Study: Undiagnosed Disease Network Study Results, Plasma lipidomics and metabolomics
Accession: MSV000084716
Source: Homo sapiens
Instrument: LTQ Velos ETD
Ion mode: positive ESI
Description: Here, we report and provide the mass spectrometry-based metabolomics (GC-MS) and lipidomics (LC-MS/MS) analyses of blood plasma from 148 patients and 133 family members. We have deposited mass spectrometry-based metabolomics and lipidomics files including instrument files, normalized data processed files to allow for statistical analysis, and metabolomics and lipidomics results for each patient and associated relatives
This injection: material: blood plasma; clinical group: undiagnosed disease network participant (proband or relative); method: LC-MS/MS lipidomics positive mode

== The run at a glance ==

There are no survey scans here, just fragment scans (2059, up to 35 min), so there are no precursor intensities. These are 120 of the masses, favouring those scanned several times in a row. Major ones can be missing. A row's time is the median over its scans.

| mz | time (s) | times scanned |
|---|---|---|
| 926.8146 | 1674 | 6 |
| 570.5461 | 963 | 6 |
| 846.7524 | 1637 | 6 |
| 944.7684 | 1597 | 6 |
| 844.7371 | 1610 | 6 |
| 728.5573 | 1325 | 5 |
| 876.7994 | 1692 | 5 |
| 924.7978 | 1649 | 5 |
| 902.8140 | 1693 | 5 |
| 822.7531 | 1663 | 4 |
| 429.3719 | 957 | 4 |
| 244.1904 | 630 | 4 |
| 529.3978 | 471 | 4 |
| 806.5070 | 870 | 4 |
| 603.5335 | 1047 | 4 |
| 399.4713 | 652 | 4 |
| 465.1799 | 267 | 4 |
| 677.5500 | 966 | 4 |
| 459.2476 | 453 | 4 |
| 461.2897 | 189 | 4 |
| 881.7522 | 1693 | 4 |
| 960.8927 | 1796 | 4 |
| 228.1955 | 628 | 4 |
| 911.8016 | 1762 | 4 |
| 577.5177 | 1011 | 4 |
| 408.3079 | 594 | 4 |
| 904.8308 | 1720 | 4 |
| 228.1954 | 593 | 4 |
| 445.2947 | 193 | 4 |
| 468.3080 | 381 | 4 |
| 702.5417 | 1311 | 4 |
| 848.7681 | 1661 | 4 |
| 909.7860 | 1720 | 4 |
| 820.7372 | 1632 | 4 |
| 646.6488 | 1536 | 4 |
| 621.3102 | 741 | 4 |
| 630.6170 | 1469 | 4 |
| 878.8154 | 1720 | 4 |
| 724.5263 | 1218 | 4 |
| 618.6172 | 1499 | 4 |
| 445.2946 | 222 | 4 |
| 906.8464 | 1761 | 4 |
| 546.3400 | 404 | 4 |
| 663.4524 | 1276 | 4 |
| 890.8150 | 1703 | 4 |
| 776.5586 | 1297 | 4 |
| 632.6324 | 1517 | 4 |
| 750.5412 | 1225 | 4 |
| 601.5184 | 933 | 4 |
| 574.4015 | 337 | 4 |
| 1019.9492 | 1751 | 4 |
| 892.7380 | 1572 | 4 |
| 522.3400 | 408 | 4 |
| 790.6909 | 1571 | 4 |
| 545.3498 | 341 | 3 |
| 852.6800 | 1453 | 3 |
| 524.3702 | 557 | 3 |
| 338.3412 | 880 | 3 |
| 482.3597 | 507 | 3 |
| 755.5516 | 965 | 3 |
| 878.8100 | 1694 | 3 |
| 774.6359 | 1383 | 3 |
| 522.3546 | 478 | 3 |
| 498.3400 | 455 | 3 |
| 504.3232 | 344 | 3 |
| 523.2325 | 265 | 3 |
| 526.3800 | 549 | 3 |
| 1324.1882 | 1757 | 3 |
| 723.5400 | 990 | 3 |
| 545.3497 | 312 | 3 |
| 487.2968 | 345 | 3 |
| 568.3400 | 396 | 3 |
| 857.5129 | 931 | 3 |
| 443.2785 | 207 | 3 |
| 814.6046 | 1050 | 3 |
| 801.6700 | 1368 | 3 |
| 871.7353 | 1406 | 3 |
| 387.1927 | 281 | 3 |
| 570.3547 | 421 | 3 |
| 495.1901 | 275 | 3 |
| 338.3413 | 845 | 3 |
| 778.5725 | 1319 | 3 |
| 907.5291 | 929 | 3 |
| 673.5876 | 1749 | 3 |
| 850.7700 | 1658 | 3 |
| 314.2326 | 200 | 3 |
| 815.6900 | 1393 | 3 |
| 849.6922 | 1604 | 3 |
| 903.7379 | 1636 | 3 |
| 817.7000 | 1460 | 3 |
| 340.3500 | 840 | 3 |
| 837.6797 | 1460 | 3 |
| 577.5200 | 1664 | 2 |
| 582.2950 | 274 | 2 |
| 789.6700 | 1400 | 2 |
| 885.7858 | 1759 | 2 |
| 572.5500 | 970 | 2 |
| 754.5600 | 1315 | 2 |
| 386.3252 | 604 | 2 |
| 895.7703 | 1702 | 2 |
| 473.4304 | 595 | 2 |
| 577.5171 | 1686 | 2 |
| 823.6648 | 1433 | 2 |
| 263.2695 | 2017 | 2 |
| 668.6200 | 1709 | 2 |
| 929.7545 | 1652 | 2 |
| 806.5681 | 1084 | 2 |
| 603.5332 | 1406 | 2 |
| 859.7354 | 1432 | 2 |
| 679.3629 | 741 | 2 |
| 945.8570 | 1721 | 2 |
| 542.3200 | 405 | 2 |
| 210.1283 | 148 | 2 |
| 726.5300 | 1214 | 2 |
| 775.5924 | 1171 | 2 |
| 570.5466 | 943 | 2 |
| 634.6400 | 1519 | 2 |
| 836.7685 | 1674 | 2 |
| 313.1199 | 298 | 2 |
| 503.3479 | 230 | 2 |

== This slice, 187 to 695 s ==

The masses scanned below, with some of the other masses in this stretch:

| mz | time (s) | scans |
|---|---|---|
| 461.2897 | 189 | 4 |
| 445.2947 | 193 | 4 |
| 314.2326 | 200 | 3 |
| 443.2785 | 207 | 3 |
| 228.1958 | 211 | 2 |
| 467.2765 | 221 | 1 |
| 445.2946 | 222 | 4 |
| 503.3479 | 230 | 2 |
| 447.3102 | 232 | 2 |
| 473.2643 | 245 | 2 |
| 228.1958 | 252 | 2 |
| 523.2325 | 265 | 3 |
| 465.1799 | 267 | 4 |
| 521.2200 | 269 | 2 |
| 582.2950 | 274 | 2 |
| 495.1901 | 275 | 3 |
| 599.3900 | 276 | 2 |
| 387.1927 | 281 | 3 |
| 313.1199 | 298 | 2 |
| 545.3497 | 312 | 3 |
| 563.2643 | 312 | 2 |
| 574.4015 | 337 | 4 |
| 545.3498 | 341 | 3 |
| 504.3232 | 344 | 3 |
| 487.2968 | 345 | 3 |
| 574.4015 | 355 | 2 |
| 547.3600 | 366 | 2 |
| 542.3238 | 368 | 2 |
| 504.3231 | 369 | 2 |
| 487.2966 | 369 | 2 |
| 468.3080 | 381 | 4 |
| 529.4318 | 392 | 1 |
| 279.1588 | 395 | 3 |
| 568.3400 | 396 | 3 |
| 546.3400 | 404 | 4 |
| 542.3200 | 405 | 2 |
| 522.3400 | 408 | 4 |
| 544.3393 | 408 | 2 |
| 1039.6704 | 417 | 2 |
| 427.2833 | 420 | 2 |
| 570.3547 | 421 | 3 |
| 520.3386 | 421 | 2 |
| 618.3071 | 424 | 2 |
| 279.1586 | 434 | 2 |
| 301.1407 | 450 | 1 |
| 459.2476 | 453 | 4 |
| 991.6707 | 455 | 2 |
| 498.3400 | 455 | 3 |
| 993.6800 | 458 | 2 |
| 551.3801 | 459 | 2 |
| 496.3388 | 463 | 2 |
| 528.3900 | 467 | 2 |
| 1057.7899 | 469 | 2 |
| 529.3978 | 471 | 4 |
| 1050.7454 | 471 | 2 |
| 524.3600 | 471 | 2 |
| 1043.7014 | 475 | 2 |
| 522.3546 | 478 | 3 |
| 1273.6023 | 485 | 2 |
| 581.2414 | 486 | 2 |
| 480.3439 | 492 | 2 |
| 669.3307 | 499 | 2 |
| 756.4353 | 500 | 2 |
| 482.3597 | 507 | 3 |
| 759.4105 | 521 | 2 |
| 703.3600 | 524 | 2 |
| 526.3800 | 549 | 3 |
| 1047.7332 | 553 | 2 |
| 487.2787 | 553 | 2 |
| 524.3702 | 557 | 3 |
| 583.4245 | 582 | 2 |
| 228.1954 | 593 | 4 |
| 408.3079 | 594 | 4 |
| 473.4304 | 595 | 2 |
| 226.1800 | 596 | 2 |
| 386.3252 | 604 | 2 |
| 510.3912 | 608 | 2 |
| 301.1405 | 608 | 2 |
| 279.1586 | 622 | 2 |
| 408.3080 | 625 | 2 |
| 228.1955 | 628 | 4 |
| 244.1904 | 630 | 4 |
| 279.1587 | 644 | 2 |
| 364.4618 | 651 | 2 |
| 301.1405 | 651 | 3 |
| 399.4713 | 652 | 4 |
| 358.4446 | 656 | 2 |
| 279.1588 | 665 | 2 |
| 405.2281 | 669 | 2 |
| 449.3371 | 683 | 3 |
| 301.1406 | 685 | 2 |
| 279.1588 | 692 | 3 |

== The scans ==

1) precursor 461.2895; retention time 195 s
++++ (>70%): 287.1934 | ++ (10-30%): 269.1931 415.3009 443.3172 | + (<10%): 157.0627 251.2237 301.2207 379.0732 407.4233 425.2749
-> Ion formula C27H41O6+; adduct and structure open. A better scan would help confirm this. Some main peaks are unassigned, so the spectrum may be mixed.

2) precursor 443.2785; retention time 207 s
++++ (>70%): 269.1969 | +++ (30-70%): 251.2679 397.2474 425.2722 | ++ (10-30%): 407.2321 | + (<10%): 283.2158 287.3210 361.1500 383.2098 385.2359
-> Best ion formula, uncertain: C27H39O5+. A better scan would help confirm this. Some main peaks are unassigned, so the spectrum may be mixed.

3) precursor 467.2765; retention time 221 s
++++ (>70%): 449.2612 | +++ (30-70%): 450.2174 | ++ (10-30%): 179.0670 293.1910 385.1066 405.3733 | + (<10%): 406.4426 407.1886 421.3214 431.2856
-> Ion formula C27H40NaO5+; adduct and structure open. This ion alone may not settle the call.

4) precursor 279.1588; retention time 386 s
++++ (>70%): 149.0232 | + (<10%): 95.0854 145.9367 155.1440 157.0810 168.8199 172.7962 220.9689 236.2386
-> Likely formula C16H22O4 ([M+H]+, ion C16H23O4+). (p = 0.95). Likely class: Benzene and substituted derivatives.
Annotated peaks:
m/z 149.0232 C8H5O3+

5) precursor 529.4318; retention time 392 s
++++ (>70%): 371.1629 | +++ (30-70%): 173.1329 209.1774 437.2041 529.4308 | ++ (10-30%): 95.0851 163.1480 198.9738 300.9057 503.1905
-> Low-mass fragments fit 173.1329 C13H17+, 163.1480 C12H19+, 95.0851 C7H11+. No confident formula. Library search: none.

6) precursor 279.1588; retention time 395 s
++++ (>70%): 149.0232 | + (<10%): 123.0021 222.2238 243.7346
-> Likely formula C16H22O4 ([M+H]+, ion C16H23O4+). (p = 0.77). Likely class: Benzene and substituted derivatives.
Chance of each structure for C16H22O4 [M+H]+:
Dibutyl phthalate, CCCCOC(=O)c1ccccc1C(=O)OCCCC 28%
Diisobutyl phthalate, CC(C)COC(=O)c1ccccc1C(=O)OCC(C)C 7%
Octyl hydrogen phthalate, CCCCCCCCOC(=O)c1ccccc1C(=O)O 6%
none of these 59%
Annotated peaks:
m/z 149.0232 C8H5O3+

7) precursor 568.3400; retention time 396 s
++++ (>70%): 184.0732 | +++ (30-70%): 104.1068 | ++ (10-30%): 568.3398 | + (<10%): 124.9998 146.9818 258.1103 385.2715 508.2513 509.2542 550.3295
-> Likely the lipid LPC 22:6 (C30H50NO7P, [M+H]+). (p = 0.83).
Annotated peaks:
m/z 568.3398 precursor
m/z 550.3295 C30H49NO6P+ loss of H2O
m/z 184.0732 C5H15NO4P+
m/z 104.1068 C5H14NO+

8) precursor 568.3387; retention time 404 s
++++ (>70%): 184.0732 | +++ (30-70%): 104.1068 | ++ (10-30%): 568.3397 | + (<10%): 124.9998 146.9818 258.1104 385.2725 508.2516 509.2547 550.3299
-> Likely the lipid LPC 22:6 (C30H50NO7P, [M+H]+). (p = 0.83).
Annotated peaks:
m/z 568.3397 precursor
m/z 550.3299 C30H49NO6P+ loss of H2O
m/z 184.0732 C5H15NO4P+
m/z 104.1068 C5H14NO+

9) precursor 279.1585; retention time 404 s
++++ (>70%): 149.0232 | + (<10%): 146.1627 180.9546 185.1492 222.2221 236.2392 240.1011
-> Likely formula C16H22O4 ([M+H]+, ion C16H23O4+). (p = 0.82). Likely class: Benzene and substituted derivatives.
Chance of each structure for C16H22O4 [M+H]+:
Dibutyl phthalate, CCCCOC(=O)c1ccccc1C(=O)OCCCC 29%
Diisobutyl phthalate, CC(C)COC(=O)c1ccccc1C(=O)OCC(C)C 8%
Octyl hydrogen phthalate, CCCCCCCCOC(=O)c1ccccc1C(=O)O 5%
none of these 58%
Annotated peaks:
m/z 149.0232 C8H5O3+

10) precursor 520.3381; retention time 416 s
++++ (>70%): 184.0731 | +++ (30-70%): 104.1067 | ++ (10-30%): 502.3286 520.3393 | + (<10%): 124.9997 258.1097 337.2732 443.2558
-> Lipid: LPC 18:2 (C26H50NO7P, [M+H]+).
Annotated peaks:
m/z 520.3393 precursor
m/z 502.3286 C26H49NO6P+ loss of H2O
m/z 184.0731 C5H15NO4P+
m/z 104.1067 C5H14NO+

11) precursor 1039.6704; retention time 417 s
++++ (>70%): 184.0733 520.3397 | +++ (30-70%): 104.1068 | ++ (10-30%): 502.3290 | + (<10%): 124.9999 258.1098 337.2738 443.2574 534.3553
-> Elutes with scan 10, and together they fit one molecule, C26H50NO7P, as [M+H]+ there and [2M+H]+ here. That would make the ion C52H101N2O14P2+.
Annotated peaks:
m/z 502.3290 C26H49NO6P+
m/z 184.0733 C5H15NO4P+
m/z 104.1068 C5H14NO+

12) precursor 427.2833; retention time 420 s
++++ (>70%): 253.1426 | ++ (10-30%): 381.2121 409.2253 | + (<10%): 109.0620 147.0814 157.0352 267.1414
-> Likely formula C27H38O4 ([M+H]+, ion C27H39O4+). (p = 0.73). Likely class: Steroids and steroid derivatives. A better scan would help confirm this.
Annotated peaks:
m/z 253.1426 C14H21O4+

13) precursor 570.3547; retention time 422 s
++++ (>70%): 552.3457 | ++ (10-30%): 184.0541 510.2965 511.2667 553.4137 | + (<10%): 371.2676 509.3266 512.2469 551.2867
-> Likely the lipid LPC 22:5 (C30H52NO7P, [M+H]+). A better scan would help confirm this. (p = 0.85).
Annotated peaks:
m/z 552.3457 C30H51NO6P+ loss of H2O
m/z 510.2965 C27H45NO6P+ loss of C3H8O

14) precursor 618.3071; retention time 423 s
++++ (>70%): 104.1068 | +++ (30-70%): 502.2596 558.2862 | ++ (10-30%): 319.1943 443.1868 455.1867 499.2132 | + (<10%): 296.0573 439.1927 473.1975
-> Losses from the precursor: C2H4O2 to 558.2862. Low-mass fragments fit 104.1068 C5H14NO+. No confident formula. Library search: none.

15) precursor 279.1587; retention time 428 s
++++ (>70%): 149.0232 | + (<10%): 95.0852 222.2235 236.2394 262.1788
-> Likely formula C16H22O4 ([M+H]+, ion C16H23O4+). (p = 0.85). Likely class: Benzene and substituted derivatives.
Annotated peaks:
m/z 149.0232 C8H5O3+

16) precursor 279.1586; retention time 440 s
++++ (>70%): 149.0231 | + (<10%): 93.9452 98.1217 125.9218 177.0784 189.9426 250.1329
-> Likely formula C16H22O4 ([M+H]+, ion C16H23O4+). (p = 0.89). Likely class: Benzene and substituted derivatives.
Chance of each structure for C16H22O4 [M+H]+:
Diisobutyl phthalate, CC(C)COC(=O)c1ccccc1C(=O)OCC(C)C 29%
Dibutyl phthalate, CCCCOC(=O)c1ccccc1C(=O)OCCCC 9%
Octyl hydrogen phthalate, CCCCCCCCOC(=O)c1ccccc1C(=O)O 6%
none of these 56%
Annotated peaks:
m/z 149.0231 C8H5O3+

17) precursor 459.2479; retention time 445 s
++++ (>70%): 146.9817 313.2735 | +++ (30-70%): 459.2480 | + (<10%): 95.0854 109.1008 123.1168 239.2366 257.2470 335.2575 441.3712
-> Tentatively C=COP(=O)(O)OCC(O)COC(=O)CCCCCCCCCCCCCCC or a related isomer (C21H41O7P, [M+Na]+). (p = 0.50). Likely class: Glycerophospholipids.
Chance of each structure for C21H41O7P [M+Na]+:
C=COP(=O)(O)OCC(O)COC(=O)CCCCCCCCCCCCCCC 25%
CCCCCCCCCCCCCCCC(=O)OCC(O)COP1(=O)OCCO1 (in silico) 10%
none of these 65%
Annotated peaks:
m/z 459.2480 precursor
m/z 313.2735 C19H37O3+
m/z 257.2470 C16H33O2+
m/z 146.9817 C2H5NaO4P+

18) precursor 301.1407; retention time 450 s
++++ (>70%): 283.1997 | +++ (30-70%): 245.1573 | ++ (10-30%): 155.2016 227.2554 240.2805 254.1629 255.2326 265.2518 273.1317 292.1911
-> Ion formula C16H22NaO4+; adduct and structure open. This ion alone may not settle the call. Some main peaks are unassigned, so the spectrum may be mixed.

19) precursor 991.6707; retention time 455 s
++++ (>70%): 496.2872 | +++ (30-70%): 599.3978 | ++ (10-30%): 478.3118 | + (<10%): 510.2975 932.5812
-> Ion formula C48H101N2O14P2+; adduct and structure open. A better scan would help confirm this.

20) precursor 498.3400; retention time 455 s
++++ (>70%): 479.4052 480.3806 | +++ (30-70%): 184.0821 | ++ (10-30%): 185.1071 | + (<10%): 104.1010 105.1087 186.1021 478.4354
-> Best ion formula, uncertain: C27H48NO7+. A better scan would help confirm this. Some main peaks are unassigned, so the spectrum may be mixed.

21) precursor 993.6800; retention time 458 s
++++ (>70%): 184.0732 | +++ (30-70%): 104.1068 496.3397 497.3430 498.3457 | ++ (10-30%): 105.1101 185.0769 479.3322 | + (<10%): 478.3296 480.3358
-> Best ion formula, uncertain: C48H101N2O14P2+. The selected precursor is its M+2 isotope peak. (p = 0.53)

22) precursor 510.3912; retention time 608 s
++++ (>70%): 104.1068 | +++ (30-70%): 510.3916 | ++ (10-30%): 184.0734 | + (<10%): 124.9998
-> Likely the lipid LPC O-18:0 (C26H56NO6P, [M+H]+). (p = 0.76).
Annotated peaks:
m/z 510.3916 precursor
m/z 184.0734 C5H15NO4P+
m/z 104.1068 C5H14NO+

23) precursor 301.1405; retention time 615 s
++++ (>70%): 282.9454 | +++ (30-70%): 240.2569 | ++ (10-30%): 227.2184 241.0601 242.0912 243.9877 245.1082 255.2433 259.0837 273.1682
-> Best ion formula, uncertain: C16H22NaO4+. A better scan would help confirm this. Some main peaks are unassigned, so the spectrum may be mixed.

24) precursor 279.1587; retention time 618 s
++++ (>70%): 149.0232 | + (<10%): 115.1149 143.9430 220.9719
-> Likely formula C16H22O4 ([M+H]+, ion C16H23O4+). (p = 0.78). Likely class: Benzene and substituted derivatives.
Chance of each structure for C16H22O4 [M+H]+:
Dibutyl phthalate, CCCCOC(=O)c1ccccc1C(=O)OCCCC 27%
Diisobutyl phthalate, CC(C)COC(=O)c1ccccc1C(=O)OCC(C)C 8%
Octyl hydrogen phthalate, CCCCCCCCOC(=O)c1ccccc1C(=O)O 7%
none of these 58%
Annotated peaks:
m/z 149.0232 C8H5O3+

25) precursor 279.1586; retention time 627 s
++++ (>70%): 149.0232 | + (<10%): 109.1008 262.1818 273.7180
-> Likely formula C16H22O4 ([M+H]+, ion C16H23O4+). (p = 0.86). Likely class: Benzene and substituted derivatives.
Annotated peaks:
m/z 149.0232 C8H5O3+

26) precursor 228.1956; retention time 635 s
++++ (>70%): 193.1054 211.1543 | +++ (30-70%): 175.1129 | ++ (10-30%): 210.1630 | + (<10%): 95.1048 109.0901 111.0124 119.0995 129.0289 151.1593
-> Best ion formula, uncertain: C13H26NO2+. Some main peaks are unassigned, so the spectrum may be mixed.

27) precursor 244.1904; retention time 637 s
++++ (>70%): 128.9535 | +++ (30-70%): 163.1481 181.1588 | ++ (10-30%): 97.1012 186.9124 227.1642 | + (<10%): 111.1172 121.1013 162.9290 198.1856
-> Ion formula C13H26NO3+; adduct and structure open. (p = 1.00).
Annotated peaks:
m/z 227.1642 C13H23O3+ loss of NH3
m/z 198.1856 C12H24NO+ loss of CH2O2
m/z 181.1588 C12H21O+ loss of CH5NO2
m/z 163.1481 C12H19+
m/z 121.1013 C9H13+
m/z 111.1172 C8H15+
m/z 97.1012 C7H13+

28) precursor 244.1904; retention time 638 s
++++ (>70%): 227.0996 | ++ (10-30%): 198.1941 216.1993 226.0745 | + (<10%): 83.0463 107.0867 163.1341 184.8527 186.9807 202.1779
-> Ion formula C13H26NO3+; adduct and structure open. A better scan would help confirm this. Some main peaks are unassigned, so the spectrum may be mixed.

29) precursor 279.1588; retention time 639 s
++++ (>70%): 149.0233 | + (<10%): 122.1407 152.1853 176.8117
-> Likely formula C16H22O4 ([M+H]+, ion C16H23O4+). (p = 0.77). Likely class: Benzene and substituted derivatives.
Chance of each structure for C16H22O4 [M+H]+:
Dibutyl phthalate, CCCCOC(=O)c1ccccc1C(=O)OCCCC 27%
Diisobutyl phthalate, CC(C)COC(=O)c1ccccc1C(=O)OCC(C)C 8%
Octyl hydrogen phthalate, CCCCCCCCOC(=O)c1ccccc1C(=O)O 7%
none of these 58%
Annotated peaks:
m/z 149.0233 C8H5O3+

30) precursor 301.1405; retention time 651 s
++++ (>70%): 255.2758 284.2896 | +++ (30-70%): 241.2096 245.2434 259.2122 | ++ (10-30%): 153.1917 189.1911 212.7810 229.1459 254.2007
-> Best ion formula, uncertain: C16H22NaO4+. A better scan would help confirm this.

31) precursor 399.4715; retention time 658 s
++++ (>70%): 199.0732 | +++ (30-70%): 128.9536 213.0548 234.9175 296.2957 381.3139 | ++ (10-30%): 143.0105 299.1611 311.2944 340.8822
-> No confident formula. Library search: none.

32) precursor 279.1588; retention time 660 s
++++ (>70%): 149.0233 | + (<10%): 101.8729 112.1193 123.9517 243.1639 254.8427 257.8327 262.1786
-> Likely formula C16H22O4 ([M+H]+, ion C16H23O4+). (p = 0.87). Likely class: Benzene and substituted derivatives.
Chance of each structure for C16H22O4 [M+H]+:
Dibutyl phthalate, CCCCOC(=O)c1ccccc1C(=O)OCCCC 29%
Diisobutyl phthalate, CC(C)COC(=O)c1ccccc1C(=O)OCC(C)C 8%
Octyl hydrogen phthalate, CCCCCCCCOC(=O)c1ccccc1C(=O)O 7%
2-Methyl butyl propyl phthalate, CCCOC(=O)c1ccccc1C(=O)OCC(C)CC 4%
none of these 52%
Annotated peaks:
m/z 149.0233 C8H5O3+

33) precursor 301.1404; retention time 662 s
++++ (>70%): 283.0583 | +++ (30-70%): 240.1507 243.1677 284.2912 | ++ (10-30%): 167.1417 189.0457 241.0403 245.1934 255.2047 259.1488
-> Best ion formula, uncertain: C16H22NaO4+. A better scan would help confirm this. Some main peaks are unassigned, so the spectrum may be mixed.

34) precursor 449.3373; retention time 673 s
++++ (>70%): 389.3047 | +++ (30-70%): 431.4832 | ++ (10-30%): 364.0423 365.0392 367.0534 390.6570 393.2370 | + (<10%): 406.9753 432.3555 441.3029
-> Best ion formula, uncertain: C26H45N2O4+. A better scan would help confirm this.

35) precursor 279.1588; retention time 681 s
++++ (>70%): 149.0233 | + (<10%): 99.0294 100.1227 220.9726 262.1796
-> Likely formula C16H22O4 ([M+H]+, ion C16H23O4+). (p = 0.77). Likely class: Benzene and substituted derivatives.
Chance of each structure for C16H22O4 [M+H]+:
Diisobutyl phthalate, CC(C)COC(=O)c1ccccc1C(=O)OCC(C)C 27%
Dibutyl phthalate, CCCCOC(=O)c1ccccc1C(=O)OCCCC 9%
Octyl hydrogen phthalate, CCCCCCCCOC(=O)c1ccccc1C(=O)O 7%
none of these 57%
Annotated peaks:
m/z 149.0233 C8H5O3+

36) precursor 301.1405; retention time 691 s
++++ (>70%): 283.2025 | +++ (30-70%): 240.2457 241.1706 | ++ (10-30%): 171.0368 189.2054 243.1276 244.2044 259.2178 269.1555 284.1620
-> Ion formula C16H22NaO4+; adduct and structure open. This ion alone may not settle the call. Some main peaks are unassigned, so the spectrum may be mixed.

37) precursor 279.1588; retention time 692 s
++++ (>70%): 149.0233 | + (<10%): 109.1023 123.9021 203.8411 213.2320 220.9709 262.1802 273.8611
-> Likely formula C16H22O4 ([M+H]+, ion C16H23O4+). (p = 0.90). Likely class: Benzene and substituted derivatives.
Annotated peaks:
m/z 149.0233 C8H5O3+

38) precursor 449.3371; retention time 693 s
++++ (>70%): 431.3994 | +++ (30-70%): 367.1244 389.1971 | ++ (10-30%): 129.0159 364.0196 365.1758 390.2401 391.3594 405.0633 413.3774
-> Best ion formula, uncertain: C26H45N2O4+. A better scan would help confirm this. Some main peaks are unassigned, so the spectrum may be mixed.

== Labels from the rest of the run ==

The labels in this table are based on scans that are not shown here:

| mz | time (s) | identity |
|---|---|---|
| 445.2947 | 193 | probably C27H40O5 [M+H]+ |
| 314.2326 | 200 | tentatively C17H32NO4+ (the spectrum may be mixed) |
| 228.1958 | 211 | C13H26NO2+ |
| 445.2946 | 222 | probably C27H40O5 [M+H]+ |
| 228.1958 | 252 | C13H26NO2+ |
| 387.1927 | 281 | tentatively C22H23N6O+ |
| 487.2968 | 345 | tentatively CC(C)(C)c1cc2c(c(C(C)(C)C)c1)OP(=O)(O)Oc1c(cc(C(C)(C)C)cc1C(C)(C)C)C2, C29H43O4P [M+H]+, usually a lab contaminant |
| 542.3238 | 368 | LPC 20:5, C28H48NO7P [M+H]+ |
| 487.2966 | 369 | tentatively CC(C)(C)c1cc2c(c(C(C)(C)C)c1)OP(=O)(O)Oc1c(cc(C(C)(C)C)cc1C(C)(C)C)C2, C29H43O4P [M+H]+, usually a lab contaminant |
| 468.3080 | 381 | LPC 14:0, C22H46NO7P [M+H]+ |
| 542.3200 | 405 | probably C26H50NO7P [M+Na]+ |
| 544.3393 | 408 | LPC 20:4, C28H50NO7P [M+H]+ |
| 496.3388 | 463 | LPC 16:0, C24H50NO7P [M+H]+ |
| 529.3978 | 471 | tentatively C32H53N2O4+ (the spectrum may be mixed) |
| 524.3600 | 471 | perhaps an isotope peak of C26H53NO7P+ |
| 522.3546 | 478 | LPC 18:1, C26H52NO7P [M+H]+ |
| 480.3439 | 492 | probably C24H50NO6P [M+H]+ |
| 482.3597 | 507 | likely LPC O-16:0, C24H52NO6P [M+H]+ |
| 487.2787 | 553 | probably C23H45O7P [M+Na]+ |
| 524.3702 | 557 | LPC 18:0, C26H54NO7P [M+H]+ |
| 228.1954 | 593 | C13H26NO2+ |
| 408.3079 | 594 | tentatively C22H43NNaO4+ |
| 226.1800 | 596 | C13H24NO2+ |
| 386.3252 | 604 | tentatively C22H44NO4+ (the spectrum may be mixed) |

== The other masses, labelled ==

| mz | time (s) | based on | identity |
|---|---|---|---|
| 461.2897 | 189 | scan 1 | probably C27H41O6+ (the spectrum may be mixed) |
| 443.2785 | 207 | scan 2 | tentatively C27H39O5+ (the spectrum may be mixed) |
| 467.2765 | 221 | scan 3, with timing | probably [M+Na]+ of the molecule that gives 445.2946 (C27H40O5) |
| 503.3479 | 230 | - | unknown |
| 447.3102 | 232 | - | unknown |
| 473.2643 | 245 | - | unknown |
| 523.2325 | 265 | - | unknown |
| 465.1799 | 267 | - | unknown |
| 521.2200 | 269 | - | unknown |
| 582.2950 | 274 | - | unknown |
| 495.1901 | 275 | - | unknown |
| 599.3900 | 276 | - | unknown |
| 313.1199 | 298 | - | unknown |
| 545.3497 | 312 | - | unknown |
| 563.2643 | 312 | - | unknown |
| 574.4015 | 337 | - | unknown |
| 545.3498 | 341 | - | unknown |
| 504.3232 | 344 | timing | probably [M+NH4]+ of the molecule that gives 487.2968 (C29H43O4P), usually a lab contaminant |
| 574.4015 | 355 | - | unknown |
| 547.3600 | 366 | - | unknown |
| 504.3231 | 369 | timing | probably [M+NH4]+ of the molecule that gives 487.2966 (C29H43O4P), usually a lab contaminant |
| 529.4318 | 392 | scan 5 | unknown |
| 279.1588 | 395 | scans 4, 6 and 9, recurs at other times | probably C16H22O4 [M+H]+ (perhaps background, or a peak's tail) |
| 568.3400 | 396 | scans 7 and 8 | likely LPC 22:6, C30H50NO7P [M+H]+ |
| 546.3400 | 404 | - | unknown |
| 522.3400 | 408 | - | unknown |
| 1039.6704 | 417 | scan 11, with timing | probably [2M+H]+ of the molecule that gives 520.3386 (LPC 18:2) |
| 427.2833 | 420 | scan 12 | probably C27H38O4 [M+H]+ |
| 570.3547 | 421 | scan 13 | likely LPC 22:5, C30H52NO7P [M+H]+ |
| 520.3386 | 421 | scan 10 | LPC 18:2, C26H50NO7P [M+H]+ |
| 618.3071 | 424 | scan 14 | unknown |
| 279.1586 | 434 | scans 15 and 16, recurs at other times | probably C16H22O4 [M+H]+ (perhaps background, or a peak's tail) |
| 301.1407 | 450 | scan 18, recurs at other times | probably C16H22NaO4+ (the spectrum may be mixed) (perhaps background, or a peak's tail) |
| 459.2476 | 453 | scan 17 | tentatively C=COP(=O)(O)OCC(O)COC(=O)CCCCCCCCCCCCCCC or an isomer, C21H41O7P [M+Na]+ |
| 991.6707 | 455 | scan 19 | probably C48H101N2O14P2+ |
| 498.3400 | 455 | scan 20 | tentatively C27H48NO7+ (the spectrum may be mixed) |
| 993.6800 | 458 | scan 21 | perhaps an isotope peak of C48H101N2O14P2+ |
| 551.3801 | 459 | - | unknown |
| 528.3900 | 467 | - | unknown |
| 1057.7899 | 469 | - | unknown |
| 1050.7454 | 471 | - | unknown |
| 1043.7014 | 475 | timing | probably [2M+H]+ of the molecule that gives 522.3546 (LPC 18:1) |
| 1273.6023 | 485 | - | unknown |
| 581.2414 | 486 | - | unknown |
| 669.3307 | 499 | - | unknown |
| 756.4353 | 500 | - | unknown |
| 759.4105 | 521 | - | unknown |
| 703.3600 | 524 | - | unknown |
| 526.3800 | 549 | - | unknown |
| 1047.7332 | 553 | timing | probably [2M+H]+ of the molecule that gives 524.3702 (LPC 18:0) |
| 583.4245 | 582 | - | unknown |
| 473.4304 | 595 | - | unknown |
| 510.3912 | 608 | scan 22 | likely LPC O-18:0, C26H56NO6P [M+H]+ |
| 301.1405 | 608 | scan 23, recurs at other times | tentatively C16H22NaO4+ (the spectrum may be mixed) (perhaps background, or a peak's tail) |
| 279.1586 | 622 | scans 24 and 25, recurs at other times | probably C16H22O4 [M+H]+ (perhaps background, or a peak's tail) |
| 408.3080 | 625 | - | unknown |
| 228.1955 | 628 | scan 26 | tentatively C13H26NO2+ (the spectrum may be mixed) |
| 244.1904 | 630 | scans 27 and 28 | C13H26NO3+ |
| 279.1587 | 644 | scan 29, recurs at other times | probably C16H22O4 [M+H]+ (perhaps background, or a peak's tail) |
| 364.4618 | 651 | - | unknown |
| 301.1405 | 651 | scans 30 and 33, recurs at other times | tentatively C16H22NaO4+ (perhaps background, or a peak's tail) |
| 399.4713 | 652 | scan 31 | unknown |
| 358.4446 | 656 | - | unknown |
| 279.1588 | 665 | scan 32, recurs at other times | probably C16H22O4 [M+H]+ (perhaps background, or a peak's tail) |
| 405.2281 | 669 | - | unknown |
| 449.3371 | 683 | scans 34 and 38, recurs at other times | tentatively C26H45N2O4+ (perhaps background, or a peak's tail) |
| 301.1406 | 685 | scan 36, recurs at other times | probably C16H22NaO4+ (the spectrum may be mixed) (perhaps background, or a peak's tail) |
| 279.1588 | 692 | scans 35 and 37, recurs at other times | probably C16H22O4 [M+H]+ (perhaps background, or a peak's tail) |

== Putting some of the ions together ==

- At 222 s, 2 masses probably come from one molecule, C27H40O5: 445.2946 [M+H]+ and 467.2765 [M+Na]+.
- At 345 s, 2 masses probably come from one molecule, tentatively CC(C)(C)c1cc2c(c(C(C)(C)C)c1)OP(=O)(O)Oc1c(cc(C(C)(C)C)cc1C(C)(C)C)C2 (C29H43O4P), usually a lab contaminant: 487.2968 [M+H]+ and 504.3232 [M+NH4]+.
- At 369 s, 2 masses probably come from one molecule, tentatively CC(C)(C)c1cc2c(c(C(C)(C)C)c1)OP(=O)(O)Oc1c(cc(C(C)(C)C)cc1C(C)(C)C)C2 (C29H43O4P), usually a lab contaminant: 487.2966 [M+H]+ and 504.3231 [M+NH4]+.
- At 421 s, 2 masses probably come from one molecule, LPC 18:2 (C26H50NO7P): 520.3386 [M+H]+ and 1039.6704 [2M+H]+.
- At 478 s, 2 masses probably come from one molecule, LPC 18:1 (C26H52NO7P): 522.3546 [M+H]+ and 1043.7014 [2M+H]+.
- At 557 s, 2 masses probably come from one molecule, LPC 18:0 (C26H54NO7P): 524.3702 [M+H]+ and 1047.7332 [2M+H]+.